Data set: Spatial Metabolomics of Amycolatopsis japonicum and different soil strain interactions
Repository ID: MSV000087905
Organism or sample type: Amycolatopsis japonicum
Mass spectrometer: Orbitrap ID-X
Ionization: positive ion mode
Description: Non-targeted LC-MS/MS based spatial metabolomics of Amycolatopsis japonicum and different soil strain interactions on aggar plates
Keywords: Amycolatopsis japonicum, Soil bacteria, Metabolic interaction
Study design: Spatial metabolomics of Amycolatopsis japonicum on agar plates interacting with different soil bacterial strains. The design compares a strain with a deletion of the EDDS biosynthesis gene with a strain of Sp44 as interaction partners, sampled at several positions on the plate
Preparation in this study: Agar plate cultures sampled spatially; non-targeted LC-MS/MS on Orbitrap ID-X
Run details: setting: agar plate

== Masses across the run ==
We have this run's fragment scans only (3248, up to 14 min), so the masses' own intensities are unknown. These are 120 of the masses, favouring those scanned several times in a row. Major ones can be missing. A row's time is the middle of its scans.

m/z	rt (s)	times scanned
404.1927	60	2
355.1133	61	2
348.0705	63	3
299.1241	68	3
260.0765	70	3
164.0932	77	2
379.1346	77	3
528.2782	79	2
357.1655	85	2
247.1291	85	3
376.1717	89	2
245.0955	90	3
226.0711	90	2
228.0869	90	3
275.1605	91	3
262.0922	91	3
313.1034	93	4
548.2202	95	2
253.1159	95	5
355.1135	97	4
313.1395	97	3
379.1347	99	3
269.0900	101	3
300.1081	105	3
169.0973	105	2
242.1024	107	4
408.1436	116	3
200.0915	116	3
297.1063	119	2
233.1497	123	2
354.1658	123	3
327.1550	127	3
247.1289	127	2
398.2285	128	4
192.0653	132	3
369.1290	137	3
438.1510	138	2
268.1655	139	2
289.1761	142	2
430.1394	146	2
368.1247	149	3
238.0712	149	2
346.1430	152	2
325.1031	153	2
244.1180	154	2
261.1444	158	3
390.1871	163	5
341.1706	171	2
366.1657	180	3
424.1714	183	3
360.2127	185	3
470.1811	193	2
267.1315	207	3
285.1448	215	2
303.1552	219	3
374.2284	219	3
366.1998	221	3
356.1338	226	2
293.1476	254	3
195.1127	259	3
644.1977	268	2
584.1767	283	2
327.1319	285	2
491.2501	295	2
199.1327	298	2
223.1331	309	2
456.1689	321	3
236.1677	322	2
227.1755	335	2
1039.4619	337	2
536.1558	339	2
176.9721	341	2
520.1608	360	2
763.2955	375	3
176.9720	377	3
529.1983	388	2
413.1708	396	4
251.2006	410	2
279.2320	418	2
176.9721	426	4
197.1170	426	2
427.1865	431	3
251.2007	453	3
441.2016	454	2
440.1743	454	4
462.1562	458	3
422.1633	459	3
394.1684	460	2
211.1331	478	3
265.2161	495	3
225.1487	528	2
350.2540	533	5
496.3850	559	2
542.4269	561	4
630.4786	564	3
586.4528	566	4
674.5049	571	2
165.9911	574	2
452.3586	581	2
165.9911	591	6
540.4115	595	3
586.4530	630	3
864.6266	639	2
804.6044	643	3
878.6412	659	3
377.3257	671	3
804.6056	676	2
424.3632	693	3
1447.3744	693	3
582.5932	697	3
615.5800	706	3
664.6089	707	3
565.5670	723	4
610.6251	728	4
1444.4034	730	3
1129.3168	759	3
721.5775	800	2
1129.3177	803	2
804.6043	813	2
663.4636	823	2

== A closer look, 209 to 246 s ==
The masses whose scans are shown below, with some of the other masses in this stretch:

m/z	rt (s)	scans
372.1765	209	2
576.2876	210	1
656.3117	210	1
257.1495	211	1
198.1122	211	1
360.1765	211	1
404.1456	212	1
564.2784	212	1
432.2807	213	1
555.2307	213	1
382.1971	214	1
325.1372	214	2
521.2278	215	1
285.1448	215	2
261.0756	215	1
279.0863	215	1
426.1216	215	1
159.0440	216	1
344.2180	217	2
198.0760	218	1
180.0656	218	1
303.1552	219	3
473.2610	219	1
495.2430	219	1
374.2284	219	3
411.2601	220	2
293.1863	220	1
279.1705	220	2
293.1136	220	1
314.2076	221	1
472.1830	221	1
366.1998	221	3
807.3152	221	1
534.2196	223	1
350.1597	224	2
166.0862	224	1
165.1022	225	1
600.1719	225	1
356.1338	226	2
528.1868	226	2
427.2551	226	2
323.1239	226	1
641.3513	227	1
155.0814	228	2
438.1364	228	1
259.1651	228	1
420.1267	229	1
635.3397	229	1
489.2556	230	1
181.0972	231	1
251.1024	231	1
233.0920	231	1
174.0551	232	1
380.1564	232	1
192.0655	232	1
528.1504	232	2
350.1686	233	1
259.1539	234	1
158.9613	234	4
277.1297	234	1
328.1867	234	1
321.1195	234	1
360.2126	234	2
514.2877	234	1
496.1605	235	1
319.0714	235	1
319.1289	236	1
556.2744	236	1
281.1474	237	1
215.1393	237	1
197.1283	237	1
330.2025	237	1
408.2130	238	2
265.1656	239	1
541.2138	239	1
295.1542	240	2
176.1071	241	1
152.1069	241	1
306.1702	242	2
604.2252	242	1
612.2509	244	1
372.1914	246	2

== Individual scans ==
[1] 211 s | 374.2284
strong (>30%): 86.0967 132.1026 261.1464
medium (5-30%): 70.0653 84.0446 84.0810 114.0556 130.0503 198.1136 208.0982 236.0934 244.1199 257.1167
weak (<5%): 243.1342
C17H32N3O6+; most likely C17H31N3O6 as [M+H]+. No structure assigned. Estimated probability 0.98. Likely class: Carboxylic acids and derivatives.
Structure candidates for C17H31N3O6 [M+H]+, most likely first: CC(C)CC(N)C(=O)NC(CCC(=O)NC(CC(C)C)C(=O)O)C(=O)O (in silico) (0.09); CCC(C)C(N)C(=O)NC(CCC(=O)NC(CC(C)C)C(=O)O)C(=O)O (in silico) (0.03); other (0.88)
Annotated peaks: 261.1464 = C14H19N3O2+•; 243.1342 = C11H19N2O4+; 132.1026 = C6H14NO2+; 130.0503 = C5H8NO3+; 114.0556 = C5H8NO2+; 86.0967 = C5H12N+; 84.0810 = C5H10N+; 84.0446 = C4H6NO+; 70.0653 = C4H8N+

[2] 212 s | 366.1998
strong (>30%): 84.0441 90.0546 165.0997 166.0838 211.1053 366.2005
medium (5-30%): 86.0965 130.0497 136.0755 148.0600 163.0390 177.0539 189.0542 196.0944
C16H29N3NaO5+; most likely C16H29N3O5 as [M+Na]+. No structure assigned. Estimated probability 0.98. Likely class: Carboxylic acids and derivatives.
Annotated peaks: 366.2005 = C16H29N3NaO5+ precursor; 211.1053 = C8H16N2NaO3+; 196.0944 = C8H15NNaO3+; 189.0542 = C11H9O3+; 177.0539 = C10H9O3+; 166.0838 = C7H13NNaO2+; 165.0997 = C7H14N2NaO+; 163.0390 = C9H7O3+; 148.0600 = C5H10NO4+; 136.0755 = C8H10NO+; 130.0497 = C5H8NO3+; 90.0546 = C3H8NO2+; 86.0965 = C5H12N+; 84.0441 = C4H6NO+

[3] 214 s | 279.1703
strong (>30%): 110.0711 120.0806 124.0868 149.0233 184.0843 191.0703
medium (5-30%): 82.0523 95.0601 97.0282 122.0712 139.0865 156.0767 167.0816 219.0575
Tentatively H-Leu-Phe-OH, CC(C)CC(N)C(=O)NC(Cc1ccccc1)C(=O)O or a related isomer (C15H22N2O3, [M+H]+). Estimated probability 0.50. Likely class: Carboxylic acids and derivatives.
Annotated peaks: 191.0703 = C11H11O3+ loss of C4H12N2; 184.0843 = C8H12N2O3+•; 167.0816 = C8H11N2O2+; 149.0233 = C8H5O3+; 139.0865 = C7H11N2O+; 120.0806 = C8H10N+; 97.0282 = C5H5O2+; 95.0601 = C5H7N2+

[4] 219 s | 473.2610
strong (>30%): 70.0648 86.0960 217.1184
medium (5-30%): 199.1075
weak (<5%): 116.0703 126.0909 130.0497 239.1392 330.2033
The ion is C21H37N4O8+. Estimated probability 0.99. Likely class: Polypeptides.
Annotated peaks: 217.1184 = C9H17N2O4+; 199.1075 = C9H15N2O3+; 86.0960 = C5H12N+; 70.0648 = C4H8N+

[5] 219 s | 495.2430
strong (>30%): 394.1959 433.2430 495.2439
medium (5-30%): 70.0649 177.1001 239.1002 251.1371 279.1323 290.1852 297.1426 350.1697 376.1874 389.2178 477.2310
C21H36N4NaO8+; most likely C21H36N4O8 as [M+Na]+. No structure assigned. Another ion of the same compound would help confirm this. Estimated probability 0.92.
Annotated peaks: 495.2439 = C21H36N4NaO8+ precursor; 477.2310 = C21H34N4NaO7+ loss of H2O; 433.2430 = C20H34N4NaO5+ loss of CH2O3; 394.1959 = C19H28N3O6+; 376.1874 = C19H26N3O5+; 350.1697 = C17H24N3O5+; 297.1426 = C12H22N2NaO5+; 290.1852 = C16H24N3O2+; 251.1371 = C11H20N2NaO3+; 239.1002 = C9H16N2NaO4+; 177.1001 = C8H14N2NaO+; 70.0649 = C4H8N+

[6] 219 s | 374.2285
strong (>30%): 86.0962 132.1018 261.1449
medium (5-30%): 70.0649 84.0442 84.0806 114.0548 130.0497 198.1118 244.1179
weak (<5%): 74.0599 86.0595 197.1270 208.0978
C17H32N3O6+; most likely C17H31N3O6 as [M+H]+. No structure assigned. Estimated probability 0.98. Likely class: Carboxylic acids and derivatives.
Structure candidates for C17H31N3O6 [M+H]+, most likely first: CC(C)CC(N)C(=O)NC(CCC(=O)NC(CC(C)C)C(=O)O)C(=O)O (in silico) (0.09); CCC(C)C(N)C(=O)NC(CCC(=O)NC(CC(C)C)C(=O)O)C(=O)O (in silico) (0.03); other (0.88)
Annotated peaks: 261.1449 = C11H21N2O5+; 244.1179 = C11H18NO5+; 198.1118 = C10H16NO3+; 132.1018 = C6H14NO2+; 130.0497 = C5H8NO3+; 114.0548 = C5H8NO2+; 86.0962 = C5H12N+; 86.0595 = C4H8NO+; 84.0806 = C5H10N+; 84.0442 = C4H6NO+; 74.0599 = C3H8NO+; 70.0649 = C4H8N+

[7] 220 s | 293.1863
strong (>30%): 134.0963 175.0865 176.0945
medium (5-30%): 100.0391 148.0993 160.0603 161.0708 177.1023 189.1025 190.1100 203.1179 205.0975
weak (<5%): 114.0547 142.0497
Ion formula probably C16H25N2O3+. Estimated probability 0.58.
Annotated peaks: 205.0975 = C11H13N2O2+ loss of C5H12O; 203.1179 = C12H15N2O+ loss of C4H10O2; 189.1025 = C11H13N2O+; 177.1023 = C10H13N2O+; 176.0945 = C10H12N2O+•; 175.0865 = C10H11N2O+; 161.0708 = C9H9N2O+; 142.0497 = C6H8NO3+; 134.0963 = C9H12N+; 114.0547 = C5H8NO2+; 100.0391 = C4H6NO2+

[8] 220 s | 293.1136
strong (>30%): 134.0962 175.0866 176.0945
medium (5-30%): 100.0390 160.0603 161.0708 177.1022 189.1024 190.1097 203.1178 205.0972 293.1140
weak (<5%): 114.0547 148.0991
Ion formula probably C14H17N2O5+. Estimated probability 0.66.
Annotated peaks: 293.1140 = C14H17N2O5+ precursor; 205.0972 = C11H13N2O2+ loss of C3H4O3; 203.1178 = C12H15N2O+ loss of C2H2O4; 189.1024 = C11H13N2O+; 177.1022 = C10H13N2O+; 176.0945 = C10H12N2O+•; 175.0866 = C10H11N2O+; 161.0708 = C9H9N2O+; 160.0603 = C6H10NO4+; 134.0962 = C9H12N+; 114.0547 = C5H8NO2+; 100.0390 = C4H6NO2+

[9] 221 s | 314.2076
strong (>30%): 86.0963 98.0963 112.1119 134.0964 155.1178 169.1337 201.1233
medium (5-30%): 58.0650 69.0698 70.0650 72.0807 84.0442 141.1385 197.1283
C15H28N3O4+; most likely C15H27N3O4 as [M+H]+. No structure assigned. Estimated probability 0.76. Likely class: Carboxylic acids and derivatives.
Annotated peaks: 201.1233 = C9H17N2O3+; 197.1283 = C10H17N2O2+; 169.1337 = C9H17N2O+; 155.1178 = C8H15N2O+; 141.1385 = C8H17N2+; 134.0964 = C9H12N+; 112.1119 = C7H14N+; 98.0963 = C6H12N+; 86.0963 = C5H12N+; 84.0442 = C4H6NO+; 72.0807 = C4H10N+; 70.0650 = C4H8N+; 69.0698 = C5H9+; 58.0650 = C3H8N+

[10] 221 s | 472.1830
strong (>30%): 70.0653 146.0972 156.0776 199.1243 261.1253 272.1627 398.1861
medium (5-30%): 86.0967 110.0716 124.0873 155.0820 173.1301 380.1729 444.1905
Small ions: 86.0967 C5H12N+, 70.0653 C4H8N+. Often a marker: 86.0967 (leucine or isoleucine immonium), 70.0653 (proline immonium); isomers are possible.

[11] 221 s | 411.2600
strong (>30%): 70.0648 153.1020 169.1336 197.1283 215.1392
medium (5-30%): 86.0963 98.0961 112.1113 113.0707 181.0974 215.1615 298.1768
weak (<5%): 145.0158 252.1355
C20H35N4O5+; most likely C20H34N4O5 as [M+H]+. No structure assigned. Estimated probability 0.97. Likely class: Polypeptides.
Annotated peaks: 215.1392 = C10H19N2O3+; 197.1283 = C10H17N2O2+; 181.0974 = C9H13N2O2+; 169.1336 = C9H17N2O+; 153.1020 = C8H13N2O+; 113.0707 = C5H9N2O+; 112.1113 = C7H14N+; 98.0961 = C6H12N+; 86.0963 = C5H12N+; 70.0648 = C4H8N+

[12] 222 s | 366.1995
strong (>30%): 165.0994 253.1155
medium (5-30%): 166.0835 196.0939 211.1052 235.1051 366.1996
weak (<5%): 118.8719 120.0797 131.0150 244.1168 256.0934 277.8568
C16H29N3NaO5+; most likely C16H29N3O5 as [M+Na]+. No structure assigned. Estimated probability 0.87.
Structure candidates for C16H29N3O5 [M+Na]+, most likely first: CCC(C)C(NC(=O)C(CCCCNC(C)=O)NC(C)=O)C(=O)O (in silico) (0.14); CC(=O)NCCCCC(NC(C)=O)C(=O)NC(CC(C)C)C(=O)O (in silico) (0.05); other (0.81)
Annotated peaks: 366.1996 = C16H29N3NaO5+ precursor; 253.1155 = C10H18N2NaO4+; 235.1051 = C10H16N2NaO3+; 211.1052 = C8H16N2NaO3+; 196.0939 = C8H15NNaO3+; 166.0835 = C7H13NNaO2+; 165.0994 = C7H14N2NaO+; 120.0797 = C8H10N+

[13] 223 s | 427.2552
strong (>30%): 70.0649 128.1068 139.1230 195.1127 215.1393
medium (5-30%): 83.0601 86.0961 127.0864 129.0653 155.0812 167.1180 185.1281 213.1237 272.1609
C20H35N4O6+; most likely C20H34N4O6 as [M+H]+. No structure assigned. Estimated probability 0.88. Likely class: Polypeptides.
Structure candidates for C20H34N4O6 [M+H]+, most likely first: CC(=O)NC(CC(C)C)C(=O)NCC(=O)N1CCCC1C(=O)NC(C(=O)O)C(C)C (in silico) (0.12); other (0.88)
Annotated peaks: 272.1609 = C12H22N3O4+; 215.1393 = C10H19N2O3+; 213.1237 = C10H17N2O3+; 195.1127 = C10H15N2O2+; 185.1281 = C9H17N2O2+; 167.1180 = C9H15N2O+; 155.0812 = C7H11N2O2+; 139.1230 = C8H15N2+; 129.0653 = C5H9N2O2+; 128.1068 = C7H14NO+; 127.0864 = C6H11N2O+; 86.0961 = C5H12N+; 83.0601 = C4H7N2+; 70.0649 = C4H8N+

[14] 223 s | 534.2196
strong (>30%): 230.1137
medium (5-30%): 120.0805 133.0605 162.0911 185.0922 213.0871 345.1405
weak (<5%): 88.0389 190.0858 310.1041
Small ions: 120.0805 C8H10N+.

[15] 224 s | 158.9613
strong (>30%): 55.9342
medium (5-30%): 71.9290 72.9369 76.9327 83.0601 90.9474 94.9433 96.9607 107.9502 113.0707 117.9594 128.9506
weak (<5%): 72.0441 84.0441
Likely salt cluster ion. Estimated probability 0.80.

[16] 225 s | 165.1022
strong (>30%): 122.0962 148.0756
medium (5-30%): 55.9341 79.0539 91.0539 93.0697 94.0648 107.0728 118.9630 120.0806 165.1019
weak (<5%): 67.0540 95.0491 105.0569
The ion is C9H13N2O+. Estimated probability 1.00.
Annotated peaks: 165.1019 = C9H13N2O+ precursor; 148.0756 = C9H10NO+ loss of NH3; 122.0962 = C8H12N+ loss of HNCO; 120.0806 = C8H10N+ loss of CH3NO; 107.0728 = C7H9N+•; 95.0491 = C6H7O+ loss of C3H6N2; 94.0648 = C6H8N+ loss of C3H5NO; 93.0697 = C7H9+ loss of C2H4N2O; 91.0539 = C7H7+ loss of C2H6N2O; 79.0539 = C6H7+ loss of C3H6N2O

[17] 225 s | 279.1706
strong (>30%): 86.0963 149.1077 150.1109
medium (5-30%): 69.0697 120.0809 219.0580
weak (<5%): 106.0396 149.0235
Tentatively H-Ile-Phe, CCC(C)C(N)C(=O)NC(Cc1ccccc1)C(=O)O or a related isomer (C15H22N2O3, [M+H]+). Estimated probability 0.66. Likely class: Carboxylic acids and derivatives.
Structure candidates for C15H22N2O3 [M+H]+, most likely first: H-Ile-Phe, CCC(C)C(N)C(=O)NC(Cc1ccccc1)C(=O)O (0.37); other (0.63)
Annotated peaks: 149.1077 = C9H13N2+; 120.0809 = C8H10N+; 86.0963 = C5H12N+; 69.0697 = C5H9+

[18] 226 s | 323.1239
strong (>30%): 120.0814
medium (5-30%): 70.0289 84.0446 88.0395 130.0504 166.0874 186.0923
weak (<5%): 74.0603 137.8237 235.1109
C15H19N2O6+; most likely C15H18N2O6 as [M+H]+. No structure assigned. Estimated probability 0.98. Likely class: Carboxylic acids and derivatives.
Structure candidates for C15H18N2O6 [M+H]+, most likely first: O=CNC(CCC(=O)NC(Cc1ccccc1)C(=O)O)C(=O)O (in silico) (0.18); other (0.82)
Annotated peaks: 130.0504 = C5H8NO3+; 120.0814 = C8H10N+; 88.0395 = C3H6NO2+; 84.0446 = C4H6NO+; 70.0289 = C3H4NO+

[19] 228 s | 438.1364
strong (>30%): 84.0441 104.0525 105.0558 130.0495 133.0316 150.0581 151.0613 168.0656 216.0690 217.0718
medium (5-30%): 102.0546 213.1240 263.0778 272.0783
C16H28N3O7S2+; most likely C16H27N3O7S2 as [M+H]+. No structure assigned. Estimated probability 0.89. Likely class: Carboxylic acids and derivatives.
Structure candidates for C16H27N3O7S2 [M+H]+, most likely first: CSCCC(NC(=O)CCC(NC(=O)C(CCSC)NC=O)C(=O)O)C(=O)O (in silico) (0.18); other (0.82)
Annotated peaks: 263.0778 = C13H13NO5+•; 217.0718 = C10H17OS2+; 216.0690 = C9H14NO3S+; 213.1240 = C10H17N2O3+; 168.0656 = C8H10NO3+; 150.0581 = C5H12NO2S+; 133.0316 = C5H9O2S+; 130.0495 = C5H8NO3+; 104.0525 = C4H10NS+; 102.0546 = C4H8NO2+; 84.0441 = C4H6NO+

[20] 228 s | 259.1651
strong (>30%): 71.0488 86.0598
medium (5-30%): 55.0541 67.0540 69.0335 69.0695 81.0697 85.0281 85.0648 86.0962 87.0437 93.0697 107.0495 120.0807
C12H23N2O4+; most likely C12H22N2O4 as [M+H]+. No structure assigned. Estimated probability 0.88. Likely class: Carboxylic acids and derivatives.
Annotated peaks: 120.0807 = C8H10N+; 107.0495 = C7H7O+; 93.0697 = C7H9+; 87.0437 = C4H7O2+; 86.0962 = C5H12N+; 86.0598 = C4H8NO+; 85.0648 = C5H9O+; 85.0281 = C4H5O2+; 81.0697 = C6H9+; 71.0488 = C4H7O+; 69.0695 = C5H9+; 69.0335 = C4H5O+; 67.0540 = C5H7+; 55.0541 = C4H7+

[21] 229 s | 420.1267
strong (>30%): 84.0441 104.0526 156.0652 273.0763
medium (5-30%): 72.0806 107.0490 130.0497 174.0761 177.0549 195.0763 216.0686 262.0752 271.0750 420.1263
Ion formula probably C16H26N3O6S2+. Another ion of the same compound would help confirm this. Estimated probability 0.77.
Annotated peaks: 420.1263 = C16H26N3O6S2+ precursor; 271.0750 = C11H15N2O4S+; 216.0686 = C9H14NO3S+; 195.0763 = C9H11N2O3+; 177.0549 = C10H9O3+; 174.0761 = C7H12NO4+; 156.0652 = C7H10NO3+; 130.0497 = C5H8NO3+; 107.0490 = C7H7O+; 104.0526 = C4H10NS+; 84.0441 = C4H6NO+; 72.0806 = C4H10N+

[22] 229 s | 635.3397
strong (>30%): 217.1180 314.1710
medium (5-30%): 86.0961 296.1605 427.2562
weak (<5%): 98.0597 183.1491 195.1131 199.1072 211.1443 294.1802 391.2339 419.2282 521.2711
C30H47N6O9+; most likely C30H46N6O9 as [M+H]+. No structure assigned. Estimated probability 0.94. Likely class: Polypeptides.
Structure candidates for C30H46N6O9 [M+H]+, most likely first: CC(C)CC(NC(=O)C1CCCN1C(=O)C1CCC(=O)N1)C(=O)N1CCCC1C(=O)N1CCCC1C(=O)NC(C(=O)O)C(C)O (in silico) (0.13); CCC(C)C(NC(=O)C1CCCN1C(=O)C1CCC(=O)N1)C(=O)N1CCCC1C(=O)N1CCCC1C(=O)NC(C(=O)O)C(C)O (in silico) (0.03); other (0.84)
Annotated peaks: 391.2339 = C20H31N4O4+; 314.1710 = C14H24N3O5+; 296.1605 = C14H22N3O4+; 217.1180 = C9H17N2O4+; 98.0597 = C5H8NO+; 86.0961 = C5H12N+

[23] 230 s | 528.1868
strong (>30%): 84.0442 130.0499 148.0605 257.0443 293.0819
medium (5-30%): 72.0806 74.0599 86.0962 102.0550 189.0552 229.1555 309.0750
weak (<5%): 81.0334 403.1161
Small ions: 148.0605 C5H10NO4+, 130.0499 C5H8NO3+, 102.0550 C4H8NO2+, 86.0962 C5H12N+, 84.0442 C4H6NO+, 74.0599 C3H8NO+, 72.0806 C4H10N+. Often a marker: 84.0442 (glutamate or glutamine fragment); isomers are possible.

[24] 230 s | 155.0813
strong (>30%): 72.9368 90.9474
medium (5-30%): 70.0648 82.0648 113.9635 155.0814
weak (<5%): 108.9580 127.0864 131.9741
Ion formula probably C7H11N2O2+. Much of the strong signal is not assigned to this ion.

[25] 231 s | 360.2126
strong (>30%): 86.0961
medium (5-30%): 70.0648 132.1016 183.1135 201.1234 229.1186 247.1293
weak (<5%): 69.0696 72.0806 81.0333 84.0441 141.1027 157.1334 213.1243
C16H30N3O6+; most likely C16H29N3O6 as [M+H]+. No structure assigned. Estimated probability 0.98.
Structure candidates for C16H29N3O6 [M+H]+, most likely first: Ile-Asp-Ile, CCC(C)C(N)C(=O)NC(CC(=O)O)C(=O)NC(C(=O)O)C(C)CC (0.13); Leu-Asp-Ile, CCC(C)C(NC(=O)C(CC(=O)O)NC(=O)C(N)CC(C)C)C(=O)O (0.08); Ile-Asp-Leu, CCC(C)C(N)C(=O)NC(CC(=O)O)C(=O)NC(CC(C)C)C(=O)O (0.06); Leu-Asp-Leu, CC(C)CC(N)C(=O)NC(CC(=O)O)C(=O)NC(CC(C)C)C(=O)O (0.06); other (0.67)
Annotated peaks: 247.1293 = C10H19N2O5+; 229.1186 = C10H17N2O4+; 201.1234 = C9H17N2O3+; 183.1135 = C9H15N2O2+; 157.1334 = C8H17N2O+; 132.1016 = C6H14NO2+; 86.0961 = C5H12N+; 84.0441 = C4H6NO+; 81.0333 = C5H5O+; 72.0806 = C4H10N+; 70.0648 = C4H8N+; 69.0696 = C5H9+

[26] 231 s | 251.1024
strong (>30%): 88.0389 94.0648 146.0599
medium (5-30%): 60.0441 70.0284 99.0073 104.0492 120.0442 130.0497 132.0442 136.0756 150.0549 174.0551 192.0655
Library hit: CC(=O)NC(CC(=O)c1ccccc1N)C(=O)O; C12H14N2O4; [M+H]+.
Annotated peaks: 192.0655 = C10H10NO3+ from *C(CC(=O)c1ccccc1N)C(=O)O; 174.0551 = C10H8NO2+ loss of C2H7NO2; 150.0549 = C8H8NO2+; 146.0599 = C9H8NO+; 136.0756 = C8H10NO+ from *CC(=O)c1ccccc1N; 132.0442 = C8H6NO+; 130.0497 = C5H8NO3+ from *CC(NC(C)=O)C(=O)O; 120.0442 = C7H6NO+ from *C(=O)c1ccccc1N; 104.0492 = C7H6N+; 99.0073 = C4H3O3+; 94.0648 = C6H8N+ from *c1ccccc1N; 88.0389 = C3H6NO2+; 70.0284 = C3H4NO+; 60.0441 = C2H6NO+

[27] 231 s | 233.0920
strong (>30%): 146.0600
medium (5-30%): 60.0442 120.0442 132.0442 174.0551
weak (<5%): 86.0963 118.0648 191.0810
Elutes with scan 26, and the two masses fit one molecule, C12H14N2O4, as [M+H]+ there and [M+H-H2O]+ here. So this ion is probably C12H13N2O3+.
Structure candidates, most likely first: CC(=O)NC1CC(=O)c2ccccc2NC1=O as [M+H]+ (in silico) (0.16); CC(=O)NC(=O)Cc1c[nH]c2ccc(O)cc12 as [M+H]+ (in silico) (0.05); 2-acetamido-4-(2-aminophenyl)-4-oxobutanoic acid, CC(=O)NC(CC(=O)c1ccccc1N)C(=O)O as [M+H-H2O]+ (0.04); other (0.75)
Annotated peaks: 174.0551 = C10H8NO2+ loss of C2H5NO; 146.0600 = C9H8NO+ loss of C3H5NO2; 132.0442 = C8H6NO+; 120.0442 = C7H6NO+; 60.0442 = C2H6NO+

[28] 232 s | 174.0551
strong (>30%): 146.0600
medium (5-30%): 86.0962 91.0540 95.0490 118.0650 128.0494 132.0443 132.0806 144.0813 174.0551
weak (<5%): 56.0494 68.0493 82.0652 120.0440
The ion is C10H8NO2+. May be an in-source fragment. Estimated probability 1.00.
Annotated peaks: 174.0551 = C10H8NO2+ precursor; 146.0600 = C9H8NO+ loss of CO; 132.0443 = C8H6NO+ loss of C2H2O; 128.0494 = C9H6N+ loss of CH2O2; 120.0440 = C7H6NO+ loss of C3H2O; 118.0650 = C8H8N+ loss of C2O2; 91.0540 = C7H7+ loss of C3HNO2

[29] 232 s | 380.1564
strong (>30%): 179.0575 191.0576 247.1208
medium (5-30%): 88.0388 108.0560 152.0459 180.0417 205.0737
Small ions: 88.0388 C3H6NO2+.

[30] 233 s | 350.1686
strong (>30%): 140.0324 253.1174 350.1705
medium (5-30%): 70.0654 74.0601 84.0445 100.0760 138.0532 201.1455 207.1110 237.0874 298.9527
Small ions: 100.0760 C5H10NO+, 84.0445 C4H6NO+, 74.0601 C3H8NO+, 70.0654 C4H8N+.

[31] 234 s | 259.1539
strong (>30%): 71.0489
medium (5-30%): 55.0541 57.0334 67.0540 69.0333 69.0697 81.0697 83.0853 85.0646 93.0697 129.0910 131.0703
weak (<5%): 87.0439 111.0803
C13H23O5+; most likely C13H22O5 as [M+H]+. No structure assigned. Estimated probability 0.83.
Annotated peaks: 131.0703 = C6H11O3+; 129.0910 = C7H13O2+; 111.0803 = C7H11O+; 93.0697 = C7H9+; 85.0646 = C5H9O+; 83.0853 = C6H11+; 81.0697 = C6H9+; 71.0489 = C4H7O+; 69.0697 = C5H9+; 69.0333 = C4H5O+; 67.0540 = C5H7+; 57.0334 = C3H5O+; 55.0541 = C4H7+

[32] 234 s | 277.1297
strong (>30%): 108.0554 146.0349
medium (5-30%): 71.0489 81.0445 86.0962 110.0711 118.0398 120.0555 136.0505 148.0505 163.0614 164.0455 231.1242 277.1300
The ion is C13H17N4O3+. Estimated probability 0.95. Likely class: Carboxylic acids and derivatives.
Annotated peaks: 277.1300 = C13H17N4O3+ precursor; 231.1242 = C12H15N4O+ loss of CH2O2; 164.0455 = C7H6N3O2+; 163.0614 = C7H7N4O+; 148.0505 = C7H6N3O+; 146.0349 = C7H4N3O+; 136.0505 = C6H6N3O+; 120.0555 = C6H6N3+; 118.0398 = C6H4N3+; 110.0711 = C5H8N3+; 108.0554 = C5H6N3+; 86.0962 = C5H12N+; 81.0445 = C4H5N2+; 71.0489 = C4H7O+

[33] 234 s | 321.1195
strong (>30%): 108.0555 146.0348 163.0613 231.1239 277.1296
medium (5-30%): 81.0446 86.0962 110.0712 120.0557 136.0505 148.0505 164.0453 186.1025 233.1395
C14H17N4O5+; most likely C14H16N4O5 as [M+H]+. No structure assigned. Estimated probability 0.94.
Annotated peaks: 277.1296 = C13H17N4O3+ loss of CO2; 233.1395 = C12H17N4O+ loss of C2O4; 231.1239 = C12H15N4O+ loss of C2H2O4; 186.1025 = C11H12N3+; 164.0453 = C7H6N3O2+; 163.0613 = C7H7N4O+; 148.0505 = C7H6N3O+; 146.0348 = C7H4N3O+; 136.0505 = C6H6N3O+; 120.0557 = C6H6N3+; 110.0712 = C5H8N3+; 108.0555 = C5H6N3+; 86.0962 = C5H12N+; 81.0446 = C4H5N2+

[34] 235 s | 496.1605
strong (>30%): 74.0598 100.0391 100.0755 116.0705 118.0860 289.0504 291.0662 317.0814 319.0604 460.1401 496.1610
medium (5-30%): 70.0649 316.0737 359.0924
Small ions: 118.0860 C5H12NO2+, 116.0705 C5H10NO2+, 100.0755 C5H10NO+, 100.0391 C4H6NO2+, 74.0598 C3H8NO+, 70.0649 C4H8N+. Often a marker: 70.0649 (proline immonium); isomers are possible.

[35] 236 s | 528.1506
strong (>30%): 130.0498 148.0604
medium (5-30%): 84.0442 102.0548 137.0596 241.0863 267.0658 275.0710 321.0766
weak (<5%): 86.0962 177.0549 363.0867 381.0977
Small ions: 148.0604 C5H10NO4+, 137.0596 C8H9O2+, 130.0498 C5H8NO3+, 102.0548 C4H8NO2+, 84.0442 C4H6NO+. Often a marker: 84.0442 (glutamate or glutamine fragment); isomers are possible.

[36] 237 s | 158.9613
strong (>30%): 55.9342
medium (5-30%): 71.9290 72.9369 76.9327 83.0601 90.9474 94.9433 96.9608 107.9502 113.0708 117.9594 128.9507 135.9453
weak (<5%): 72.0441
Likely salt cluster ion. Estimated probability 0.80.

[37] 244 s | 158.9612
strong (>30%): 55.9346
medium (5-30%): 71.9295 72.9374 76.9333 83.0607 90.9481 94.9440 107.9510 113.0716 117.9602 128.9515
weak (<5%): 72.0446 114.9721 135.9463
Likely inorganic or metal-containing ion. Estimated probability 0.80.

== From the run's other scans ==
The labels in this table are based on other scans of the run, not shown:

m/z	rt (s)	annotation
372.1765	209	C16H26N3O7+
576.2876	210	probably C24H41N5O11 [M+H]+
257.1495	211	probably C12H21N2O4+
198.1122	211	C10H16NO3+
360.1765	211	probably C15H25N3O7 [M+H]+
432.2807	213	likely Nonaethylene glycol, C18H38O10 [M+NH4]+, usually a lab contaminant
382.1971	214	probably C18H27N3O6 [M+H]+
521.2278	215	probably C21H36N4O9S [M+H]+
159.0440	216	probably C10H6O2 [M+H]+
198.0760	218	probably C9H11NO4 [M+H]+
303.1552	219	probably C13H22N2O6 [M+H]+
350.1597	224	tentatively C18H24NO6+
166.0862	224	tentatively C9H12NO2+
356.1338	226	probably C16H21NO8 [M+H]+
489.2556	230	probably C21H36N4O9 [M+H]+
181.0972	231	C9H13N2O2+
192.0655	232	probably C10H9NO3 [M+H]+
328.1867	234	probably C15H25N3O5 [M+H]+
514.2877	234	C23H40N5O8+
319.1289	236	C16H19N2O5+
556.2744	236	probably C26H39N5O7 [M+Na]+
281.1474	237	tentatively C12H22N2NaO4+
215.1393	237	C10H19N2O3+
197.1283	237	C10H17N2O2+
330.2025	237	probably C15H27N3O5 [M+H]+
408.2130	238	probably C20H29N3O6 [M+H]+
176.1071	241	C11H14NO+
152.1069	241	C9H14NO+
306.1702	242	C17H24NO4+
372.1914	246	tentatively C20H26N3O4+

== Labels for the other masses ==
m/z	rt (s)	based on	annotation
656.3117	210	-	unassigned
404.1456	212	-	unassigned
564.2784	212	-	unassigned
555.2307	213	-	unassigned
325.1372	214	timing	probably [M+Na]+ of the molecule that gives 303.1552 (C13H22N2O6)
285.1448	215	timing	probably [M+H-H2O]+ of the molecule that gives 303.1552 (C13H22N2O6)
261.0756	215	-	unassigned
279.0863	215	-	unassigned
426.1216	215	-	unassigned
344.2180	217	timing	probably [M+H]+ of the molecule that gives 366.1998 (C16H29N3O5)
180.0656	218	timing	probably [M+H-H2O]+ of the molecule that gives 198.0760 (C9H11NO4)
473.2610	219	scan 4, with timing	probably [M+H]+ of the molecule that gives 495.2430 (C21H36N4O8)
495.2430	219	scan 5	probably C21H36N4O8 [M+Na]+
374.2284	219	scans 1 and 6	probably C17H31N3O6 [M+H]+
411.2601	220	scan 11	probably C20H34N4O5 [M+H]+
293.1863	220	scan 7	tentatively C16H25N2O3+
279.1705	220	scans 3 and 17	tentatively H-Leu-Phe-OH or an isomer, C15H22N2O3 [M+H]+
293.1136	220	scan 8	tentatively C14H17N2O5+
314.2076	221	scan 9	probably C15H27N3O4 [M+H]+
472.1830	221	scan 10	unassigned
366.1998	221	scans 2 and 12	probably C16H29N3O5 [M+Na]+
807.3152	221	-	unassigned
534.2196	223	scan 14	unassigned
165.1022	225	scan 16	C9H13N2O+
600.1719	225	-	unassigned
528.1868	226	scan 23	unassigned
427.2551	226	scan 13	probably C20H34N4O6 [M+H]+
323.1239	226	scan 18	probably C15H18N2O6 [M+H]+
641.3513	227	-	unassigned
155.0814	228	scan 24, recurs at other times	tentatively C7H11N2O2+ (the spectrum may be mixed) (perhaps background, or a peak's tail)
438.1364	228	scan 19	probably C16H27N3O7S2 [M+H]+
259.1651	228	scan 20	probably C12H22N2O4 [M+H]+
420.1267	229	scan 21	tentatively C16H26N3O6S2+
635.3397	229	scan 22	probably C30H46N6O9 [M+H]+
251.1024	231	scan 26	putatively CC(=O)NC(CC(=O)c1ccccc1N)C(=O)O, C12H14N2O4 [M+H]+
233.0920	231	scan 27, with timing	probably [M+H-H2O]+ of the molecule that gives 251.1024 (putatively CC(=O)NC(CC(=O)c1ccccc1N)C(=O)O)
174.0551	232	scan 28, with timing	probably [M+H-H2O]+ of the molecule that gives 192.0655 (C10H9NO3)
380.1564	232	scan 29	unassigned
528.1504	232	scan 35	unassigned
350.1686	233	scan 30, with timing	probably [M+Na]+ of the molecule that gives 328.1867 (C15H25N3O5)
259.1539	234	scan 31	probably C13H22O5 [M+H]+
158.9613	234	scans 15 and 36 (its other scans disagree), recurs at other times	probably a salt cluster ion (perhaps background, or a peak's tail)
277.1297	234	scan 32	C13H17N4O3+
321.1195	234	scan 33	probably C14H16N4O5 [M+H]+
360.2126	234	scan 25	probably C16H29N3O6 [M+H]+
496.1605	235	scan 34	unassigned
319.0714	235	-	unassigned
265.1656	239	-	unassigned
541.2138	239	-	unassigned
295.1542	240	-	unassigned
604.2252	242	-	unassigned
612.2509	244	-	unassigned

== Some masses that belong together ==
- At 218 s, 2 masses probably come from one molecule, C9H11NO4: 198.0760 [M+H]+ and 180.0656 [M+H-H2O]+.
- At 219 s, 3 masses probably come from one molecule, C13H22N2O6: 303.1552 [M+H]+, 325.1372 [M+Na]+ and 285.1448 [M+H-H2O]+.
- At 219 s, 2 masses probably come from one molecule, C21H36N4O8: 495.2430 [M+Na]+ and 473.2610 [M+H]+.
- At 221 s, 2 masses probably come from one molecule, C16H29N3O5: 366.1998 [M+Na]+ and 344.2180 [M+H]+.
- At 231 s, 2 masses probably come from one molecule, putatively CC(=O)NC(CC(=O)c1ccccc1N)C(=O)O (C12H14N2O4): 251.1024 [M+H]+ and 233.0920 [M+H-H2O]+.
- At 232 s, 2 masses probably come from one molecule, C10H9NO3: 192.0655 [M+H]+ and 174.0551 [M+H-H2O]+.
- At 234 s, 2 masses probably come from one molecule, C15H25N3O5: 328.1867 [M+H]+ and 350.1686 [M+Na]+.